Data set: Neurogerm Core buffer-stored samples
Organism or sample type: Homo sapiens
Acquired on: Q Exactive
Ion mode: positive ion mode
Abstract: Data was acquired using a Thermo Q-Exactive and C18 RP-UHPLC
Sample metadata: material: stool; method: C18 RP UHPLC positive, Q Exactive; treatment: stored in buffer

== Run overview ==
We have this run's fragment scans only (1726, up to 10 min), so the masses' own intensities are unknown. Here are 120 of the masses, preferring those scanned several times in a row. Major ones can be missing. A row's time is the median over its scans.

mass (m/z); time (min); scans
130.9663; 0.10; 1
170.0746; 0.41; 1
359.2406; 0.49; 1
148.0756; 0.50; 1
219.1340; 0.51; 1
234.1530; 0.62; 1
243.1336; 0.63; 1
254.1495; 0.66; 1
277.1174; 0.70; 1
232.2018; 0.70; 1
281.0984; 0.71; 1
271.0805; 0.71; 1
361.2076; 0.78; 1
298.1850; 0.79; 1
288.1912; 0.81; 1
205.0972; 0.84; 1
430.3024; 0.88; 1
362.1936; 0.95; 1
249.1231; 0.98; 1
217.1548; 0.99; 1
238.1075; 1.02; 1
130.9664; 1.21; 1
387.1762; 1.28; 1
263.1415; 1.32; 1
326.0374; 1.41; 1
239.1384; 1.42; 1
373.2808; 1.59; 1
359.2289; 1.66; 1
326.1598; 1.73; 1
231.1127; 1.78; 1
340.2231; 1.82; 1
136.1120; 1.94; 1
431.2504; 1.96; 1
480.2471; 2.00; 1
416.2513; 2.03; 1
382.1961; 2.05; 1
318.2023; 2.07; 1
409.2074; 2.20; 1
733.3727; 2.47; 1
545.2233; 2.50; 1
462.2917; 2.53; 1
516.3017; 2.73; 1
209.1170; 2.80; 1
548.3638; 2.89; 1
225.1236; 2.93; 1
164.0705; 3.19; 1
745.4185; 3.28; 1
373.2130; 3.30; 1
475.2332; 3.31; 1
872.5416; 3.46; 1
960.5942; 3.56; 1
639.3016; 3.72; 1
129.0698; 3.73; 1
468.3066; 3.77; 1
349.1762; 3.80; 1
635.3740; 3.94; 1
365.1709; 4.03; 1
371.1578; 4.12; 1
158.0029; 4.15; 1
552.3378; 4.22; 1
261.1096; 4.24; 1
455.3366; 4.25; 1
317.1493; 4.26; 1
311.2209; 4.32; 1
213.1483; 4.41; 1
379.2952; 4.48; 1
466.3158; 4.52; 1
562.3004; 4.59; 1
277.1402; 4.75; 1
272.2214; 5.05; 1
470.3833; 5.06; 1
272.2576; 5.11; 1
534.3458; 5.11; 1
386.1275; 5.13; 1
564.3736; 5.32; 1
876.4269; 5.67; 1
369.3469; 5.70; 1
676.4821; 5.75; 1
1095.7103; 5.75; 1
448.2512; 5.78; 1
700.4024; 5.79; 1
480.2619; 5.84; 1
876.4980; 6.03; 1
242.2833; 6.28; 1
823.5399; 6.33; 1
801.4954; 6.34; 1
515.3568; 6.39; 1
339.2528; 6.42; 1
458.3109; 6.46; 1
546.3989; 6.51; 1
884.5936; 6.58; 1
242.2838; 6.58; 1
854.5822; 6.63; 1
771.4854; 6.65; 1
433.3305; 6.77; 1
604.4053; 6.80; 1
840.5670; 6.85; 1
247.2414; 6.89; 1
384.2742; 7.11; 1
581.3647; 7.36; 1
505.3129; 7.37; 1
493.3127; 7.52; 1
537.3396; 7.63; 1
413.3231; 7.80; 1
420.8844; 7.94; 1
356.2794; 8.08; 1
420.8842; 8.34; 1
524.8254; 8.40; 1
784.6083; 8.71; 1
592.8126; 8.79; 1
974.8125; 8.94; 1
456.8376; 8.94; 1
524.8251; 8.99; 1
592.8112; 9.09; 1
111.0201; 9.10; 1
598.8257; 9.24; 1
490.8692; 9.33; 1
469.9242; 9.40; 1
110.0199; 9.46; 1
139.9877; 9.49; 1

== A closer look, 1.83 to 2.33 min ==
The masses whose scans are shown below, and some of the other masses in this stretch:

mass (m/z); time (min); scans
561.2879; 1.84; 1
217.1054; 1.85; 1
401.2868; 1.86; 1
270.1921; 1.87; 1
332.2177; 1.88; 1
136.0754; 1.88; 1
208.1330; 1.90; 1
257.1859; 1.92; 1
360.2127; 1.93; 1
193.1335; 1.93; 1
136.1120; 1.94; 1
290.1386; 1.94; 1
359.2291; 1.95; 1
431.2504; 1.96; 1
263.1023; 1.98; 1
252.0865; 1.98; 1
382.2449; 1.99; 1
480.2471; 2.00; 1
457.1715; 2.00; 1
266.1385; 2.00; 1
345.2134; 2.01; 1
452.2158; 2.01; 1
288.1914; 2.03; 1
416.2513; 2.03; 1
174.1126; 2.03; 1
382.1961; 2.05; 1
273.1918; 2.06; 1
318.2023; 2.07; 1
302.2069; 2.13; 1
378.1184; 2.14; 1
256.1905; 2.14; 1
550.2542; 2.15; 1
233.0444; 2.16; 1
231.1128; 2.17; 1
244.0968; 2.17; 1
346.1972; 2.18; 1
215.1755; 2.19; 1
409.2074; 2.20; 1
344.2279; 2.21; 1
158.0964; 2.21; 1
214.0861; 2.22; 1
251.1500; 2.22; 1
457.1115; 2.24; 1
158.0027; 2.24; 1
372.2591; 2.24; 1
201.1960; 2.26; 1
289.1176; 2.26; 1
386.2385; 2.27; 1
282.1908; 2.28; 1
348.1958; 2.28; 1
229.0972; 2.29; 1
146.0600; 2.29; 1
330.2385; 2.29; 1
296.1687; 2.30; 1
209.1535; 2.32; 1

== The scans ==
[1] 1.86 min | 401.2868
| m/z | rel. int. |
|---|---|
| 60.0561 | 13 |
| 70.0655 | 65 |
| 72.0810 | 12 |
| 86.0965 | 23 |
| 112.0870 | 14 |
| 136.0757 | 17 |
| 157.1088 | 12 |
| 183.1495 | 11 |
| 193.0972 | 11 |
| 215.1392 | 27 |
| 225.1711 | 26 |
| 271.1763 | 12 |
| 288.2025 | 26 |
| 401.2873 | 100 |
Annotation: C18H37N6O4+; most likely C18H36N6O4 as [M+H]+. No structure assigned. Confidence 0.97. Likely class: Polypeptides.
Peak formulas, by exact mass:
- m/z 401.2873 precursor
- m/z 288.2025 C12H26N5O3+
- m/z 271.1763 C12H23N4O3+
- m/z 225.1711 C11H21N4O+
- m/z 215.1392 C10H19N2O3+
- m/z 193.0972 C10H13N2O2+
- m/z 183.1495 C10H19N2O+
- m/z 157.1088 C6H13N4O+
- m/z 136.0757 C8H10NO+
- m/z 112.0870 C5H10N3+
- m/z 86.0965 C5H12N+
- m/z 72.0810 C4H10N+
- m/z 70.0655 C4H8N+

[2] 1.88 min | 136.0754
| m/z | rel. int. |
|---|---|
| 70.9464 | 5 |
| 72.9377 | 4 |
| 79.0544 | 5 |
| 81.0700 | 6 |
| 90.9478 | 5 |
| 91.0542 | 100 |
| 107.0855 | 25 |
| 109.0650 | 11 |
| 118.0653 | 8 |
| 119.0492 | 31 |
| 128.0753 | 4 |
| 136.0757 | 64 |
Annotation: The ion is C8H10NO+. Confidence 1.00.
Peak formulas, by exact mass:
- m/z 136.0757 precursor
- m/z 119.0492 C8H7O+
- m/z 118.0653 C8H8N+
- m/z 109.0650 C7H9O+
- m/z 91.0542 C7H7+
- m/z 81.0700 C6H9+
- m/z 79.0544 C6H7+

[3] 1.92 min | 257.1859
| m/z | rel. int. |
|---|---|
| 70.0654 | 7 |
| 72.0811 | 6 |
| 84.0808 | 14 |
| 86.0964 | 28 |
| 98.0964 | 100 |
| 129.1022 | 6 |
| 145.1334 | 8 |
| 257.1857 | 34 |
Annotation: C13H25N2O3+; most likely C13H24N2O3 as [M+H]+. No structure assigned. Confidence 0.94. Likely class: Carboxylic acids and derivatives.
Peak formulas, by exact mass:
- m/z 257.1857 precursor
- m/z 145.1334 C7H17N2O+
- m/z 129.1022 C6H13N2O+
- m/z 98.0964 C6H12N+
- m/z 86.0964 C5H12N+
- m/z 84.0808 C5H10N+
- m/z 72.0811 C4H10N+
- m/z 70.0654 C4H8N+

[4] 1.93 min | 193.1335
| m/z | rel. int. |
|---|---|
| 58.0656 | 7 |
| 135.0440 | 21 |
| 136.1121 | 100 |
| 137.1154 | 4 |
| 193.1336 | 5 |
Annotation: C11H17N2O+; most likely C11H16N2O as [M+H]+. No structure assigned. Confidence 0.96.
Peak formulas, by exact mass:
- m/z 193.1336 precursor
- m/z 136.1121 C9H14N+
- m/z 58.0656 C3H8N+

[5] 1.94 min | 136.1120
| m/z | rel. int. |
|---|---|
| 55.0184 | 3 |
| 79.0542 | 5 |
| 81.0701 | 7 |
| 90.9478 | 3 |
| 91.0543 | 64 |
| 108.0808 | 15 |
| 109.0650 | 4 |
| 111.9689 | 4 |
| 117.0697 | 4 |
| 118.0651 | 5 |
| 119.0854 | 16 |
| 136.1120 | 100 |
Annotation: The ion is C9H14N+. Confidence 1.00. Likely class: Benzene and substituted derivatives.
Peak formulas, by exact mass:
- m/z 136.1120 precursor
- m/z 119.0854 C9H11+
- m/z 108.0808 C7H10N+
- m/z 91.0543 C7H7+
- m/z 81.0701 C6H9+
- m/z 79.0542 C6H7+

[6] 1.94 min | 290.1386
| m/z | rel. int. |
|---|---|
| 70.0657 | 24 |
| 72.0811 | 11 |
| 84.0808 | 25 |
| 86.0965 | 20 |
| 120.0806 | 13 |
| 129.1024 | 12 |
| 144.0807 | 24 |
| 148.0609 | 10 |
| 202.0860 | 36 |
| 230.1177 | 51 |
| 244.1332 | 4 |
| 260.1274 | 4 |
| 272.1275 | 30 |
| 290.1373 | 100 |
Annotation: The ion is C16H20NO4+. Confidence 0.99.
Peak formulas, by exact mass:
- m/z 290.1373 precursor
- m/z 272.1275 C16H18NO3+
- m/z 260.1274 C15H18NO3+
- m/z 244.1332 C15H18NO2+
- m/z 230.1177 C14H16NO2+
- m/z 202.0860 C12H12NO2+
- m/z 148.0609 C5H10NO4+
- m/z 144.0807 C10H10N+
- m/z 120.0806 C8H10N+
- m/z 86.0965 C5H12N+
- m/z 84.0808 C5H10N+
- m/z 72.0811 C4H10N+
- m/z 70.0657 C4H8N+

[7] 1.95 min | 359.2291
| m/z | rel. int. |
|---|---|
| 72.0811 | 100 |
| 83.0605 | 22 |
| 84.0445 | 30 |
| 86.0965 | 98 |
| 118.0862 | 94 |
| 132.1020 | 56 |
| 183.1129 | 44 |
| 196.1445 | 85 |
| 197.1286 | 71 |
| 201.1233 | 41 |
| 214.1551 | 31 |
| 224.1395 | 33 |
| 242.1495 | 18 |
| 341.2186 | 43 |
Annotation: C16H31N4O5+; most likely C16H30N4O5 as [M+H]+. No structure assigned. Confidence 0.96.
Peak formulas, by exact mass:
- m/z 341.2186 C16H29N4O4+
- m/z 242.1495 C11H20N3O3+
- m/z 224.1395 C11H18N3O2+
- m/z 214.1551 C10H20N3O2+
- m/z 201.1233 C9H17N2O3+
- m/z 197.1286 C10H17N2O2+
- m/z 196.1445 C10H18N3O+
- m/z 183.1129 C9H15N2O2+
- m/z 132.1020 C6H14NO2+
- m/z 118.0862 C5H12NO2+
- m/z 86.0965 C5H12N+
- m/z 84.0445 C4H6NO+
- m/z 83.0605 C4H7N2+
- m/z 72.0811 C4H10N+
Chance of each structure for C16H30N4O5 [M+H]+:
- Gln-Leu-Val, CC(C)CC(NC(=O)C(N)CCC(N)=O)C(=O)NC(C(=O)O)C(C)C 0.06
- Gln-Ile-Val, CCC(C)C(NC(=O)C(N)CCC(N)=O)C(=O)NC(C(=O)O)C(C)C 0.06
- none of these 0.88

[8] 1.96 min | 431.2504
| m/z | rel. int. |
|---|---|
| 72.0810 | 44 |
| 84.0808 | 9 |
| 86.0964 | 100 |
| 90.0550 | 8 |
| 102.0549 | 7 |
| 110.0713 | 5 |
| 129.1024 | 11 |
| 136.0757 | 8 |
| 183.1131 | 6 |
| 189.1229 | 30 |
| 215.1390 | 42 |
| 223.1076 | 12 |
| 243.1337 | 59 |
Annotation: C19H35N4O7+; most likely C19H34N4O7 as [M+H]+. No structure assigned. Confidence 0.99.
Peak formulas, by exact mass:
- m/z 243.1337 C11H19N2O4+
- m/z 223.1076 C11H15N2O3+
- m/z 215.1390 C10H19N2O3+
- m/z 189.1229 C8H17N2O3+
- m/z 183.1131 C9H15N2O2+
- m/z 136.0757 C8H10NO+
- m/z 129.1024 C6H13N2O+
- m/z 110.0713 C5H8N3+
- m/z 102.0549 C4H8NO2+
- m/z 90.0550 C3H8NO2+
- m/z 86.0964 C5H12N+
- m/z 84.0808 C5H10N+
- m/z 72.0810 C4H10N+

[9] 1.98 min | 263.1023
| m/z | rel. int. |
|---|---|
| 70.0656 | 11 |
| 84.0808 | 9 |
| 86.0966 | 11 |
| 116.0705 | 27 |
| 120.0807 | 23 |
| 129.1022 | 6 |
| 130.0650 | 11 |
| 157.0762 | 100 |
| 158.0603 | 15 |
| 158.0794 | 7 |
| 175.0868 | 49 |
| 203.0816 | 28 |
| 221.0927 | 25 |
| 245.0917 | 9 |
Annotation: C13H15N2O4+; most likely C13H14N2O4 as [M+H]+. No structure assigned. Confidence 0.97. Likely class: Indoles and derivatives.
Peak formulas, by exact mass:
- m/z 245.0917 C13H13N2O3+
- m/z 221.0927 C11H13N2O3+
- m/z 203.0816 C11H11N2O2+
- m/z 175.0868 C10H11N2O+
- m/z 158.0603 C10H8NO+
- m/z 157.0762 C10H9N2+
- m/z 130.0650 C9H8N+
- m/z 120.0807 C8H10N+
- m/z 116.0705 C5H10NO2+
- m/z 84.0808 C5H10N+
- m/z 70.0656 C4H8N+
Chance of each structure for C13H14N2O4 [M+H]+:
- CC(=O)N1C(C(=O)O)CC2(O)c3ccccc3NC12 0.40
- 2-acetamido-3-(2-oxo-1,3-dihydroindol-3-yl)propanoic acid, CC(=O)NC(CC1C(=O)Nc2ccccc21)C(=O)O 0.16
- none of these 0.44

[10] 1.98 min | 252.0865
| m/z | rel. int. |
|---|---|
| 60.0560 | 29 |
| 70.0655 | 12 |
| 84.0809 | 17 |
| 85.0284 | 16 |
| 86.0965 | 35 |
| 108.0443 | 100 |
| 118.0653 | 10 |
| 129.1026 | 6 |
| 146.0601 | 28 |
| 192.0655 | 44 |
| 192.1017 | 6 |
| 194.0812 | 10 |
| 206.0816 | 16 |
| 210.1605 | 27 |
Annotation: The ion is C12H14NO5+. Confidence 0.93.
Peak formulas, by exact mass:
- m/z 206.0816 C11H12NO3+
- m/z 194.0812 C10H12NO3+
- m/z 192.0655 C10H10NO3+
- m/z 146.0601 C9H8NO+
- m/z 118.0653 C8H8N+
- m/z 108.0443 C6H6NO+
- m/z 85.0284 C4H5O2+
- m/z 84.0809 C5H10N+
- m/z 70.0655 C4H8N+

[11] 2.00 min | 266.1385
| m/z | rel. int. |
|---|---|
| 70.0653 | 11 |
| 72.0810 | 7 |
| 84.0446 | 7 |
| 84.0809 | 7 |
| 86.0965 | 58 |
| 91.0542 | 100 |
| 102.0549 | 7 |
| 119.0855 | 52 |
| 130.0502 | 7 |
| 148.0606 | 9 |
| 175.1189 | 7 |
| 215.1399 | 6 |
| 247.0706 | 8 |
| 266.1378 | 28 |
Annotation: The ion is C14H20NO4+. Confidence 1.00. Likely class: Carboxylic acids and derivatives.
Peak formulas, by exact mass:
- m/z 266.1378 precursor
- m/z 148.0606 C5H10NO4+
- m/z 130.0502 C5H8NO3+
- m/z 119.0855 C9H11+
- m/z 102.0549 C4H8NO2+
- m/z 91.0542 C7H7+
- m/z 86.0965 C5H12N+
- m/z 84.0809 C5H10N+
- m/z 84.0446 C4H6NO+
- m/z 72.0810 C4H10N+
- m/z 70.0653 C4H8N+

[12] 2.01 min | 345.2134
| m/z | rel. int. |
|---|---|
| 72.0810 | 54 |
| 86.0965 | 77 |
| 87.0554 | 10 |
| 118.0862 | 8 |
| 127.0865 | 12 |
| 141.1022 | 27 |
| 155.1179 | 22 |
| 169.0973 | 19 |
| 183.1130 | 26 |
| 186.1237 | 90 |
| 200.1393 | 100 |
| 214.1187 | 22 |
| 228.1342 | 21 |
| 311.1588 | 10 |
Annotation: C15H29N4O5+; most likely C15H28N4O5 as [M+H]+. No structure assigned. Confidence 0.99.
Peak formulas, by exact mass:
- m/z 228.1342 C10H18N3O3+
- m/z 214.1187 C9H16N3O3+
- m/z 200.1393 C9H18N3O2+
- m/z 186.1237 C8H16N3O2+
- m/z 183.1130 C9H15N2O2+
- m/z 169.0973 C8H13N2O2+
- m/z 155.1179 C8H15N2O+
- m/z 141.1022 C7H13N2O+
- m/z 127.0865 C6H11N2O+
- m/z 118.0862 C5H12NO2+
- m/z 87.0554 C3H7N2O+
- m/z 86.0965 C5H12N+
- m/z 72.0810 C4H10N+

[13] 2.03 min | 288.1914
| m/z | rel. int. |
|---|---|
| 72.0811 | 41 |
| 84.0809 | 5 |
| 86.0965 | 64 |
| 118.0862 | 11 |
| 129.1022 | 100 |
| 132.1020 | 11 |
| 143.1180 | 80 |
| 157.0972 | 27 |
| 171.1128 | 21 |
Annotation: C13H26N3O4+; most likely C13H25N3O4 as [M+H]+. No structure assigned. Confidence 0.96. Likely class: Carboxylic acids and derivatives.
Peak formulas, by exact mass:
- m/z 171.1128 C8H15N2O2+
- m/z 157.0972 C7H13N2O2+
- m/z 143.1180 C7H15N2O+
- m/z 132.1020 C6H14NO2+
- m/z 129.1022 C6H13N2O+
- m/z 118.0862 C5H12NO2+
- m/z 86.0965 C5H12N+
- m/z 84.0809 C5H10N+
- m/z 72.0811 C4H10N+
Chance of each structure for C13H25N3O4 [M+H]+:
- Gly-Val-Leu, CC(C)CC(NC(=O)C(NC(=O)CN)C(C)C)C(=O)O 0.32
- Gly-Val-Ile, CCC(C)C(NC(=O)C(NC(=O)CN)C(C)C)C(=O)O 0.07
- none of these 0.61

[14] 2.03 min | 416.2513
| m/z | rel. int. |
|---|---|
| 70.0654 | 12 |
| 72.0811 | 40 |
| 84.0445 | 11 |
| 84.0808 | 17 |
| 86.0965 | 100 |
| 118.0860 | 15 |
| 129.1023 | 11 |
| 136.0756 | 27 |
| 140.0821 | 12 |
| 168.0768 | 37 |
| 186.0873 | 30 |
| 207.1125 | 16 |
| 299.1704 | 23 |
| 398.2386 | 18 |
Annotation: C18H34N5O6+; most likely C18H33N5O6 as [M+H]+. No structure assigned. Confidence 0.95.
Peak formulas, by exact mass:
- m/z 398.2386 C18H32N5O5+
- m/z 299.1704 C13H23N4O4+
- m/z 207.1125 C11H15N2O2+
- m/z 186.0873 C7H12N3O3+
- m/z 168.0768 C7H10N3O2+
- m/z 140.0821 C6H10N3O+
- m/z 136.0756 C8H10NO+
- m/z 129.1023 C6H13N2O+
- m/z 118.0860 C5H12NO2+
- m/z 86.0965 C5H12N+
- m/z 84.0808 C5H10N+
- m/z 84.0445 C4H6NO+
- m/z 72.0811 C4H10N+
- m/z 70.0654 C4H8N+

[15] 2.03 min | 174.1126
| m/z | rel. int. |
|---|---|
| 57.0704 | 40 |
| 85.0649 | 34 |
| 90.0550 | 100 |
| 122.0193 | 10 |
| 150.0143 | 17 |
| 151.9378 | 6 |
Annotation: C8H16NO3+; most likely C8H15NO3 as [M+H]+. No structure assigned. Confidence 0.94. Likely class: Carboxylic acids and derivatives.
Peak formulas, by exact mass:
- m/z 90.0550 C3H8NO2+
- m/z 85.0649 C5H9O+
- m/z 57.0704 C4H9+
Chance of each structure for C8H15NO3 [M+H]+:
- isovalerylalanine, CC(C)CC(=O)NC(C)C(=O)O 0.12
- 2-(pentanoylamino)propanoic acid, CCCCC(=O)NC(C)C(=O)O (in silico) 0.03
- none of these 0.85

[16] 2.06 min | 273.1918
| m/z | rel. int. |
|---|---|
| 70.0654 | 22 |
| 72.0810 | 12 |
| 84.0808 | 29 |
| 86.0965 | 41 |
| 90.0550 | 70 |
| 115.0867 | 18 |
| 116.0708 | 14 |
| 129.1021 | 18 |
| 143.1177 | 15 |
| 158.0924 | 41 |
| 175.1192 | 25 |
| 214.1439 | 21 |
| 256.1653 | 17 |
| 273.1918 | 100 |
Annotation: C12H25N4O3+; most likely C12H24N4O3 as [M+H]+. No structure assigned. Confidence 0.97. Likely class: Carboxylic acids and derivatives.
Peak formulas, by exact mass:
- m/z 273.1918 precursor
- m/z 256.1653 C12H22N3O3+
- m/z 214.1439 C11H20NO3+
- m/z 175.1192 C6H15N4O2+
- m/z 158.0924 C6H12N3O2+
- m/z 143.1177 C7H15N2O+
- m/z 129.1021 C6H13N2O+
- m/z 116.0708 C5H10NO2+
- m/z 115.0867 C5H11N2O+
- m/z 90.0550 C3H8NO2+
- m/z 86.0965 C5H12N+
- m/z 84.0808 C5H10N+
- m/z 72.0810 C4H10N+
- m/z 70.0654 C4H8N+
Chance of each structure for C12H24N4O3 [M+H]+:
- Arg-C6:0, CCCCCC(=O)NC(CCCNC(=N)N)C(=O)O (in silico) 0.14
- none of these 0.86

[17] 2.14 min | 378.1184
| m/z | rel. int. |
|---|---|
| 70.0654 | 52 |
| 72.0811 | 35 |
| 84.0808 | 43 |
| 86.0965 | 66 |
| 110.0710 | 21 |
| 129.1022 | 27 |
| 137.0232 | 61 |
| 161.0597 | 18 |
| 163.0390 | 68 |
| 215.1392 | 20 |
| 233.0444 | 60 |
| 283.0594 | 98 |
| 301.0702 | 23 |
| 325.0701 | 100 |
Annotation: The ion is C18H20NO8+. Confidence 0.99.
Peak formulas, by exact mass:
- m/z 325.0701 C18H13O6+
- m/z 301.0702 C16H13O6+
- m/z 283.0594 C16H11O5+
- m/z 233.0444 C12H9O5+
- m/z 163.0390 C9H7O3+
- m/z 161.0597 C10H9O2+
- m/z 137.0232 C7H5O3+

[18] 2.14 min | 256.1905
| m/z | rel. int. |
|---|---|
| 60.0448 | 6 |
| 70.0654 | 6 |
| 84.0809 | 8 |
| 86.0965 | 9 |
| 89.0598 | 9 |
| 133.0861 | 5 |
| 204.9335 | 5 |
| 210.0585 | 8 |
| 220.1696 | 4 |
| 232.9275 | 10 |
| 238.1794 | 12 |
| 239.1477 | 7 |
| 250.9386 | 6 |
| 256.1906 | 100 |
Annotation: The ion is C14H26NO3+. Confidence 0.92.
Peak formulas, by exact mass:
- m/z 256.1906 precursor
- m/z 238.1794 C14H24NO2+
- m/z 220.1696 C14H22NO+
- m/z 86.0965 C5H12N+
- m/z 84.0809 C5H10N+
- m/z 70.0654 C4H8N+
- m/z 60.0448 C2H6NO+

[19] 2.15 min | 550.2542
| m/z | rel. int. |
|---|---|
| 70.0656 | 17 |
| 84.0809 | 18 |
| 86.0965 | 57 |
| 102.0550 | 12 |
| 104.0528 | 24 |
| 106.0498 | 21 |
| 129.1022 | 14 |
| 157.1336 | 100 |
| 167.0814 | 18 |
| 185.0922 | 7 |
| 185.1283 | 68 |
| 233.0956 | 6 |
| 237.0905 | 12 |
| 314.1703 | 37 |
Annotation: Best ion formula, uncertain: C22H40N5O9S+. Confidence 0.55.
Peak formulas, by exact mass:
- m/z 314.1703 C14H24N3O5+
- m/z 185.1283 C9H17N2O2+
- m/z 185.0922 C8H13N2O3+
- m/z 167.0814 C8H11N2O2+
- m/z 157.1336 C8H17N2O+
- m/z 129.1022 C6H13N2O+
- m/z 106.0498 C3H8NO3+
- m/z 104.0528 C4H10NS+
- m/z 102.0550 C4H8NO2+
- m/z 86.0965 C5H12N+
- m/z 84.0809 C5H10N+
- m/z 70.0656 C4H8N+

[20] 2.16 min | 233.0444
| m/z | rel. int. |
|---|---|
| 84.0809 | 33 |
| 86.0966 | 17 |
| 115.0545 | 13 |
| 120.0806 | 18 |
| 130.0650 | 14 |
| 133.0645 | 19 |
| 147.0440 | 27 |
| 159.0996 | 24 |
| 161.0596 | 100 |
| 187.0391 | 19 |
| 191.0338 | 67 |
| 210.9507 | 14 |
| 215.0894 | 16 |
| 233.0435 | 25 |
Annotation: Precursor loses C2H2O to 191.0338, CH2O2 to 187.0391, C3H2O3 to 147.0440. By mass alone: 115.0545 C9H7+, 84.0809 C5H10N+.

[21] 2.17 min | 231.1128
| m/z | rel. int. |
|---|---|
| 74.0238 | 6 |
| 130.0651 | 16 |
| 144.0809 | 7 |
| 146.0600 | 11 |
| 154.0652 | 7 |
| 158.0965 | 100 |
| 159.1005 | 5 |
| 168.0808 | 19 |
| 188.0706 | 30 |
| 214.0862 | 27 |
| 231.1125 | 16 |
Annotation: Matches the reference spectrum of Tetrahydroharman-3-carboxylic acid. Formula C13H14N2O2, ion [M+H]+, structure CC1NC(C(=O)O)Cc2c1[nH]c1ccccc21. Belongs to Harmala alkaloids.
Peak formulas, by exact mass:
- m/z 231.1125 precursor
- m/z 214.0862 C13H12NO2+
- m/z 188.0706 C11H10NO2+
- m/z 168.0808 C12H10N+
- m/z 158.0965 C11H12N+
- m/z 154.0652 C11H8N+
- m/z 146.0600 C9H8NO+
- m/z 144.0809 C10H10N+
- m/z 130.0651 C9H8N+ indolylmethyl (quinolinium)
- m/z 74.0238 C2H4NO2+

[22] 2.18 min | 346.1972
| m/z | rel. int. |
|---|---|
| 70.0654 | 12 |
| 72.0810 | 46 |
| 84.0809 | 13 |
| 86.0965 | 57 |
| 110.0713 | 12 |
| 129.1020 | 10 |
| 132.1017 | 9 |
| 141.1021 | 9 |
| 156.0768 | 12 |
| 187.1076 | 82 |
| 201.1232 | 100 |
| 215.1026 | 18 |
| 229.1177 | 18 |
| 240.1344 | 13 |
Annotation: C15H28N3O6+; most likely C15H27N3O6 as [M+H]+. No structure assigned. Confidence 0.96. Likely class: Polypeptides.
Peak formulas, by exact mass:
- m/z 240.1344 C11H18N3O3+
- m/z 229.1177 C10H17N2O4+
- m/z 215.1026 C9H15N2O4+
- m/z 201.1232 C9H17N2O3+
- m/z 187.1076 C8H15N2O3+
- m/z 156.0768 C6H10N3O2+
- m/z 141.1021 C7H13N2O+
- m/z 132.1017 C6H14NO2+
- m/z 129.1020 C6H13N2O+
- m/z 110.0713 C5H8N3+
- m/z 86.0965 C5H12N+
- m/z 84.0809 C5H10N+
- m/z 72.0810 C4H10N+
- m/z 70.0654 C4H8N+
Chance of each structure for C15H27N3O6 [M+H]+:
- Val-Asp-Ile, CCC(C)C(NC(=O)C(CC(=O)O)NC(=O)C(N)C(C)C)C(=O)O 0.09
- Val-Asp-Leu, CC(C)CC(NC(=O)C(CC(=O)O)NC(=O)C(N)C(C)C)C(=O)O 0.07
- none of these 0.84

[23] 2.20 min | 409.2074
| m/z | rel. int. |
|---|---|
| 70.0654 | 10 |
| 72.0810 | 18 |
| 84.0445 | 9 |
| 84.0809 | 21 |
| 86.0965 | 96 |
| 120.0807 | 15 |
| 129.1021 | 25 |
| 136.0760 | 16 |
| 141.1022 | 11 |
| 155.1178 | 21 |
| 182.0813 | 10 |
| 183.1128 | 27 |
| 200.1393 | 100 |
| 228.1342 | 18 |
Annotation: [M+H]+ of C19H28N4O6; a weak lead is Asn-Ile-Tyr, CCC(C)C(NC(=O)C(N)CC(N)=O)C(=O)NC(Cc1ccc(O)cc1)C(=O)O or something close to it. Confidence 0.52. Likely class: Polypeptides.
Peak formulas, by exact mass:
- m/z 228.1342 C10H18N3O3+
- m/z 200.1393 C9H18N3O2+
- m/z 183.1128 C9H15N2O2+
- m/z 182.0813 C9H12NO3+
- m/z 155.1178 C8H15N2O+
- m/z 141.1022 C7H13N2O+
- m/z 136.0760 C8H10NO+
- m/z 129.1021 C6H13N2O+
- m/z 120.0807 C8H10N+
- m/z 86.0965 C5H12N+
- m/z 84.0809 C5H10N+
- m/z 84.0445 C4H6NO+
- m/z 72.0810 C4H10N+
- m/z 70.0654 C4H8N+
Chance of each structure for C19H28N4O6 [M+H]+:
- Asn-Ile-Tyr, CCC(C)C(NC(=O)C(N)CC(N)=O)C(=O)NC(Cc1ccc(O)cc1)C(=O)O 0.18
- Asn-Leu-Tyr, CC(C)CC(NC(=O)C(N)CC(N)=O)C(=O)NC(Cc1ccc(O)cc1)C(=O)O 0.04
- Ile-Asn-Tyr, CCC(C)C(N)C(=O)NC(CC(N)=O)C(=O)NC(Cc1ccc(O)cc1)C(=O)O 0.04
- none of these 0.74

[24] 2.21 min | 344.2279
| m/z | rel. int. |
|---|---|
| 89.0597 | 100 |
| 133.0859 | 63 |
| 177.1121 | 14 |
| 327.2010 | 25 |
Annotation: C14H30O8, seen as [M+NH4]+; assigned to heptaethylene glycol, OCCOCCOCCOCCOCCOCCOCCO. Confidence 0.96. Likely class: Organooxygen compounds.
Peak formulas, by exact mass:
- m/z 327.2010 C14H31O8+
- m/z 177.1121 C8H17O4+ (piece *CCOCCOCCOCCO)
- m/z 133.0859 C6H13O3+ (piece *CCOCCOCCO)
- m/z 89.0597 C4H9O2+ (piece *CCOCCO)
Chance of each structure for C14H30O8 [M+NH4]+:
- heptaethylene glycol, OCCOCCOCCOCCOCCOCCOCCO 0.96
- none of these 0.04

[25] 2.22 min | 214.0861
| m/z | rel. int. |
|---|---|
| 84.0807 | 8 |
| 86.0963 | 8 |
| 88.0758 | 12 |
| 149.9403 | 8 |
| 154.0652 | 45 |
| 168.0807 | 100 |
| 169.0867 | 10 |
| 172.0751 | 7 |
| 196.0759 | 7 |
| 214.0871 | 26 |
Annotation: Appears at about the same time as scan 21, and together they fit one molecule, C13H14N2O2, as [M+H]+ there and [M+H-NH3]+ here. That would make the ion C13H12NO2+.
Peak formulas, by exact mass:
- m/z 214.0871 precursor
- m/z 196.0759 C13H10NO+
- m/z 172.0751 C11H10NO+
- m/z 168.0807 C12H10N+
- m/z 154.0652 C11H8N+

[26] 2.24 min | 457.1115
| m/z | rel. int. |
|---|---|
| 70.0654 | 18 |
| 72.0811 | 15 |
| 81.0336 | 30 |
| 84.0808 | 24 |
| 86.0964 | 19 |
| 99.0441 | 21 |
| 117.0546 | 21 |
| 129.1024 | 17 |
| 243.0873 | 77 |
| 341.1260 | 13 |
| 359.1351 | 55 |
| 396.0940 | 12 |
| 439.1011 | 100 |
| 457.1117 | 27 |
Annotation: [M+H]+ of flavin mononucleotide (C17H21N4O9P); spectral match. Cc1cc2nc3c(=O)[nH]c(=O)nc-3n(CC(O)C(O)C(O)COP(=O)(O)O)c2cc1C. (Nucleosides, nucleotides, and analogues / Flavin nucleotides).
Peak formulas, by exact mass:
- m/z 457.1117 precursor
- m/z 439.1011 C17H20N4O8P+
- m/z 396.0940 C16H19N3O7P+
- m/z 359.1351 C17H19N4O5+
- m/z 341.1260 C15H22N2O5P+
- m/z 243.0873 C12H11N4O2+ (piece *n1c2nc(=O)[nH]c(=O)c-2nc2cc(C)c(C)cc21)
- m/z 117.0546 C5H9O3+
- m/z 99.0441 C5H7O2+
- m/z 84.0808 C5H10N+
- m/z 81.0336 C5H5O+
- m/z 72.0811 C4H10N+
- m/z 70.0654 C4H8N+

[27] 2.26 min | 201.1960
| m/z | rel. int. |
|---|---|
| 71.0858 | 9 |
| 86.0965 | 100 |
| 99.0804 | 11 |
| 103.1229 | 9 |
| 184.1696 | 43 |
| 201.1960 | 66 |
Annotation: Level 2: C11H24N2O | [M+H]+ | CCCCCC(=O)NCCCCCN.
Peak formulas, by exact mass:
- m/z 201.1960 precursor
- m/z 184.1696 C11H22NO+
- m/z 103.1229 C5H15N2+ (piece *NCCCCCN)
- m/z 99.0804 C6H11O+ (piece *C(=O)CCCCC)
- m/z 86.0965 C5H12N+ (piece *CCCCCN)
- m/z 71.0858 C5H11+ (piece *CCCCC)

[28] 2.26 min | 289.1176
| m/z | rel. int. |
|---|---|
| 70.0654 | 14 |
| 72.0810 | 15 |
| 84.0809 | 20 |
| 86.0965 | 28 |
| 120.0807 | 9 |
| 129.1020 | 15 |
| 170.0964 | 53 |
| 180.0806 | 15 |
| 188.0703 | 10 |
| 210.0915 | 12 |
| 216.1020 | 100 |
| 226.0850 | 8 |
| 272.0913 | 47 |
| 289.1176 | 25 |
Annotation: The ion is C15H17N2O4+. Confidence 1.00. Likely class: Harmala alkaloids.
Peak formulas, by exact mass:
- m/z 289.1176 precursor
- m/z 272.0913 C15H14NO4+
- m/z 216.1020 C13H14NO2+
- m/z 210.0915 C14H12NO+
- m/z 188.0703 C11H10NO2+
- m/z 180.0806 C13H10N+
- m/z 170.0964 C12H12N+
- m/z 120.0807 C8H10N+
- m/z 86.0965 C5H12N+
- m/z 84.0809 C5H10N+
- m/z 72.0810 C4H10N+
- m/z 70.0654 C4H8N+

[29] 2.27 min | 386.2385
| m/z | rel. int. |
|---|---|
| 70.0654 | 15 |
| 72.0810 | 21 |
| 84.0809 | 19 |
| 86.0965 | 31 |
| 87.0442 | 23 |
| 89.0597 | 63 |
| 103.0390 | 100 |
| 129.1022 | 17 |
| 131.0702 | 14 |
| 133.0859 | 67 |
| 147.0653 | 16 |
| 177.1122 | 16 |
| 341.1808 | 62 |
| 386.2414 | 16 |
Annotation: The ion is C16H36NO9+. Confidence 0.98.
Peak formulas, by exact mass:
- m/z 386.2414 precursor
- m/z 341.1808 C14H29O9+
- m/z 177.1122 C8H17O4+
- m/z 147.0653 C6H11O4+
- m/z 133.0859 C6H13O3+
- m/z 131.0702 C6H11O3+
- m/z 103.0390 C4H7O3+
- m/z 89.0597 C4H9O2+
- m/z 87.0442 C4H7O2+

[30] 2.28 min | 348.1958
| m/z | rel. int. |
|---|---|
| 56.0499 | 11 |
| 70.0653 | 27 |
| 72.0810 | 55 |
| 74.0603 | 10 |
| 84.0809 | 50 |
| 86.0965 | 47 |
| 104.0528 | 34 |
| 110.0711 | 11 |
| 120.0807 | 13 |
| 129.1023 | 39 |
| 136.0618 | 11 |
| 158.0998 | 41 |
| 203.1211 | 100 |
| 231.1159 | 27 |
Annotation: [M+H]+ of C15H29N3O4S; a weak lead is Met-Val-Val, CSCCC(N)C(=O)NC(C(=O)NC(C(=O)O)C(C)C)C(C)C or something close to it. Confidence 0.63. Likely class: Carboxylic acids and derivatives.
Peak formulas, by exact mass:
- m/z 231.1159 C10H19N2O2S+
- m/z 203.1211 C9H19N2OS+
- m/z 158.0998 C8H16NS+
- m/z 129.1023 C6H13N2O+
- m/z 120.0807 C8H10N+
- m/z 110.0711 C5H8N3+
- m/z 104.0528 C4H10NS+
- m/z 86.0965 C5H12N+
- m/z 84.0809 C5H10N+
- m/z 74.0603 C3H8NO+
- m/z 72.0810 C4H10N+
- m/z 70.0653 C4H8N+
- m/z 56.0499 C3H6N+

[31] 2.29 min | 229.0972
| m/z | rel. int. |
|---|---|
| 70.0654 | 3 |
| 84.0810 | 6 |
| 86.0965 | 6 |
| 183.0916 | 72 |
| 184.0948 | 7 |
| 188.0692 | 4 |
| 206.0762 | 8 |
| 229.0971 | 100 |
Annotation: Best ion formula, uncertain: C13H13N2O2+. Confidence 0.76.
Peak formulas, by exact mass:
- m/z 229.0971 precursor
- m/z 183.0916 C12H11N2+
- m/z 70.0654 C4H8N+
Chance of each structure for C13H12N2O2 [M+H]+:
- CC1=NC(C(=O)O)Cc2c1[nH]c1ccccc21 0.32
- none of these 0.68

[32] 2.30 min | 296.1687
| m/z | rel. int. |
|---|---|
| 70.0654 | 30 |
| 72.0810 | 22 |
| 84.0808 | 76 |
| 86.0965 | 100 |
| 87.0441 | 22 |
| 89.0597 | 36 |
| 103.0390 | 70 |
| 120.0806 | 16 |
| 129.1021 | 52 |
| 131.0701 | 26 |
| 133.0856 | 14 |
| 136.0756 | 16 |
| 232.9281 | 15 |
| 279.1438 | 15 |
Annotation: Best ion formula, uncertain: C12H26NO7+. Confidence 0.75.
Peak formulas, by exact mass:
- m/z 279.1438 C12H23O7+
- m/z 133.0856 C6H13O3+
- m/z 131.0701 C6H11O3+
- m/z 103.0390 C4H7O3+
- m/z 89.0597 C4H9O2+
- m/z 87.0441 C4H7O2+

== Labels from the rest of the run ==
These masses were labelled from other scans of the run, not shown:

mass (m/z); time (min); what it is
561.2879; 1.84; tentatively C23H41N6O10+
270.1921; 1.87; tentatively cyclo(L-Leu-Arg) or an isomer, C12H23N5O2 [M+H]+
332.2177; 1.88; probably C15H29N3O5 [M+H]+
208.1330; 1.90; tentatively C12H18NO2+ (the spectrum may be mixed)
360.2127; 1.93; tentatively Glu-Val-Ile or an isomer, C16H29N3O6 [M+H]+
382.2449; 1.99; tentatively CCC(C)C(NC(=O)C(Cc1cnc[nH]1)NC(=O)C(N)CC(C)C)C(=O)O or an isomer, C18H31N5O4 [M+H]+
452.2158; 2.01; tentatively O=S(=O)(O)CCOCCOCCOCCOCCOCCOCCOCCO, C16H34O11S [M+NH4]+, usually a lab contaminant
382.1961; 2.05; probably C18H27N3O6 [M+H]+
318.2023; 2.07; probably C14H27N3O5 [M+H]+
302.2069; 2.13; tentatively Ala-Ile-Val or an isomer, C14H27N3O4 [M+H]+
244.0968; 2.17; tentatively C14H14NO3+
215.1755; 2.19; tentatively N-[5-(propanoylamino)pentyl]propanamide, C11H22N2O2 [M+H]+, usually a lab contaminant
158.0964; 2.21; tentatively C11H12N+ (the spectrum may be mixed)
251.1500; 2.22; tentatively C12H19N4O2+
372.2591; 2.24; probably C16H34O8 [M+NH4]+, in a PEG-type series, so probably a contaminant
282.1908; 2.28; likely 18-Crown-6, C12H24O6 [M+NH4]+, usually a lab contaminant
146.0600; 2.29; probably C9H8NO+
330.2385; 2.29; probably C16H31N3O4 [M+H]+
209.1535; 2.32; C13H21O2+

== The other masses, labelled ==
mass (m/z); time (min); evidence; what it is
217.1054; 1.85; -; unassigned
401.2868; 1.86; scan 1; probably C18H36N6O4 [M+H]+
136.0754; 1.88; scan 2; C8H10NO+
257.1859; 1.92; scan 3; probably C13H24N2O3 [M+H]+
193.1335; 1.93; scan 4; probably C11H16N2O [M+H]+
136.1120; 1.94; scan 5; C9H14N+
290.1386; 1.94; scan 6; C16H20NO4+
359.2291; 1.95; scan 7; probably C16H30N4O5 [M+H]+
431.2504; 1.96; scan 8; probably C19H34N4O7 [M+H]+
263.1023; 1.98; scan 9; probably C13H14N2O4 [M+H]+
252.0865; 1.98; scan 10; C12H14NO5+
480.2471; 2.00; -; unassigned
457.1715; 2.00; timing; probably [M+Na]+ of the molecule that gives 452.2158 (tentatively O=S(=O)(O)CCOCCOCCOCCOCCOCCOCCOCCO), usually a lab contaminant
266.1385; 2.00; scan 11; C14H20NO4+
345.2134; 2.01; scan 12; probably C15H28N4O5 [M+H]+
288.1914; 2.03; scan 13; probably C13H25N3O4 [M+H]+
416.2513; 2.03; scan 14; probably C18H33N5O6 [M+H]+
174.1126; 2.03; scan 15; probably C8H15NO3 [M+H]+
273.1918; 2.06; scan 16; probably C12H24N4O3 [M+H]+
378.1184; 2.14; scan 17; C18H20NO8+
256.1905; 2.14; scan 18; C14H26NO3+
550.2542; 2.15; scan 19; tentatively C22H40N5O9S+
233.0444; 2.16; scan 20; unassigned
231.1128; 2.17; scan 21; putatively Tetrahydroharman-3-carboxylic acid, C13H14N2O2 [M+H]+
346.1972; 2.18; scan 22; probably C15H27N3O6 [M+H]+
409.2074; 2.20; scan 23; tentatively Asn-Ile-Tyr or an isomer, C19H28N4O6 [M+H]+
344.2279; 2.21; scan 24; heptaethylene glycol, C14H30O8 [M+NH4]+, usually a lab contaminant
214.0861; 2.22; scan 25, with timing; probably [M+H-NH3]+ of the molecule that gives 231.1128 (putatively Tetrahydroharman-3-carboxylic acid)
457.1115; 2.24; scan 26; putatively flavin mononucleotide, C17H21N4O9P [M+H]+
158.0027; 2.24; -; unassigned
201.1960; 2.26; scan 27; putatively CCCCCC(=O)NCCCCCN, C11H24N2O [M+H]+
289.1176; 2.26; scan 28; C15H17N2O4+
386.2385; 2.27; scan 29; C16H36NO9+
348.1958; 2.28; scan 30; tentatively Met-Val-Val or an isomer, C15H29N3O4S [M+H]+
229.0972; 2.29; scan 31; tentatively C13H13N2O2+
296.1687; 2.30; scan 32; tentatively C12H26NO7+

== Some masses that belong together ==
- At 2.01 min, 2 masses probably come from one molecule, tentatively O=S(=O)(O)CCOCCOCCOCCOCCOCCOCCOCCO (C16H34O11S), usually a lab contaminant: 452.2158 [M+NH4]+ and 457.1715 [M+Na]+.
- At 2.17 min, 2 masses probably come from one molecule, putatively Tetrahydroharman-3-carboxylic acid (C13H14N2O2): 231.1128 [M+H]+ and 214.0861 [M+H-NH3]+.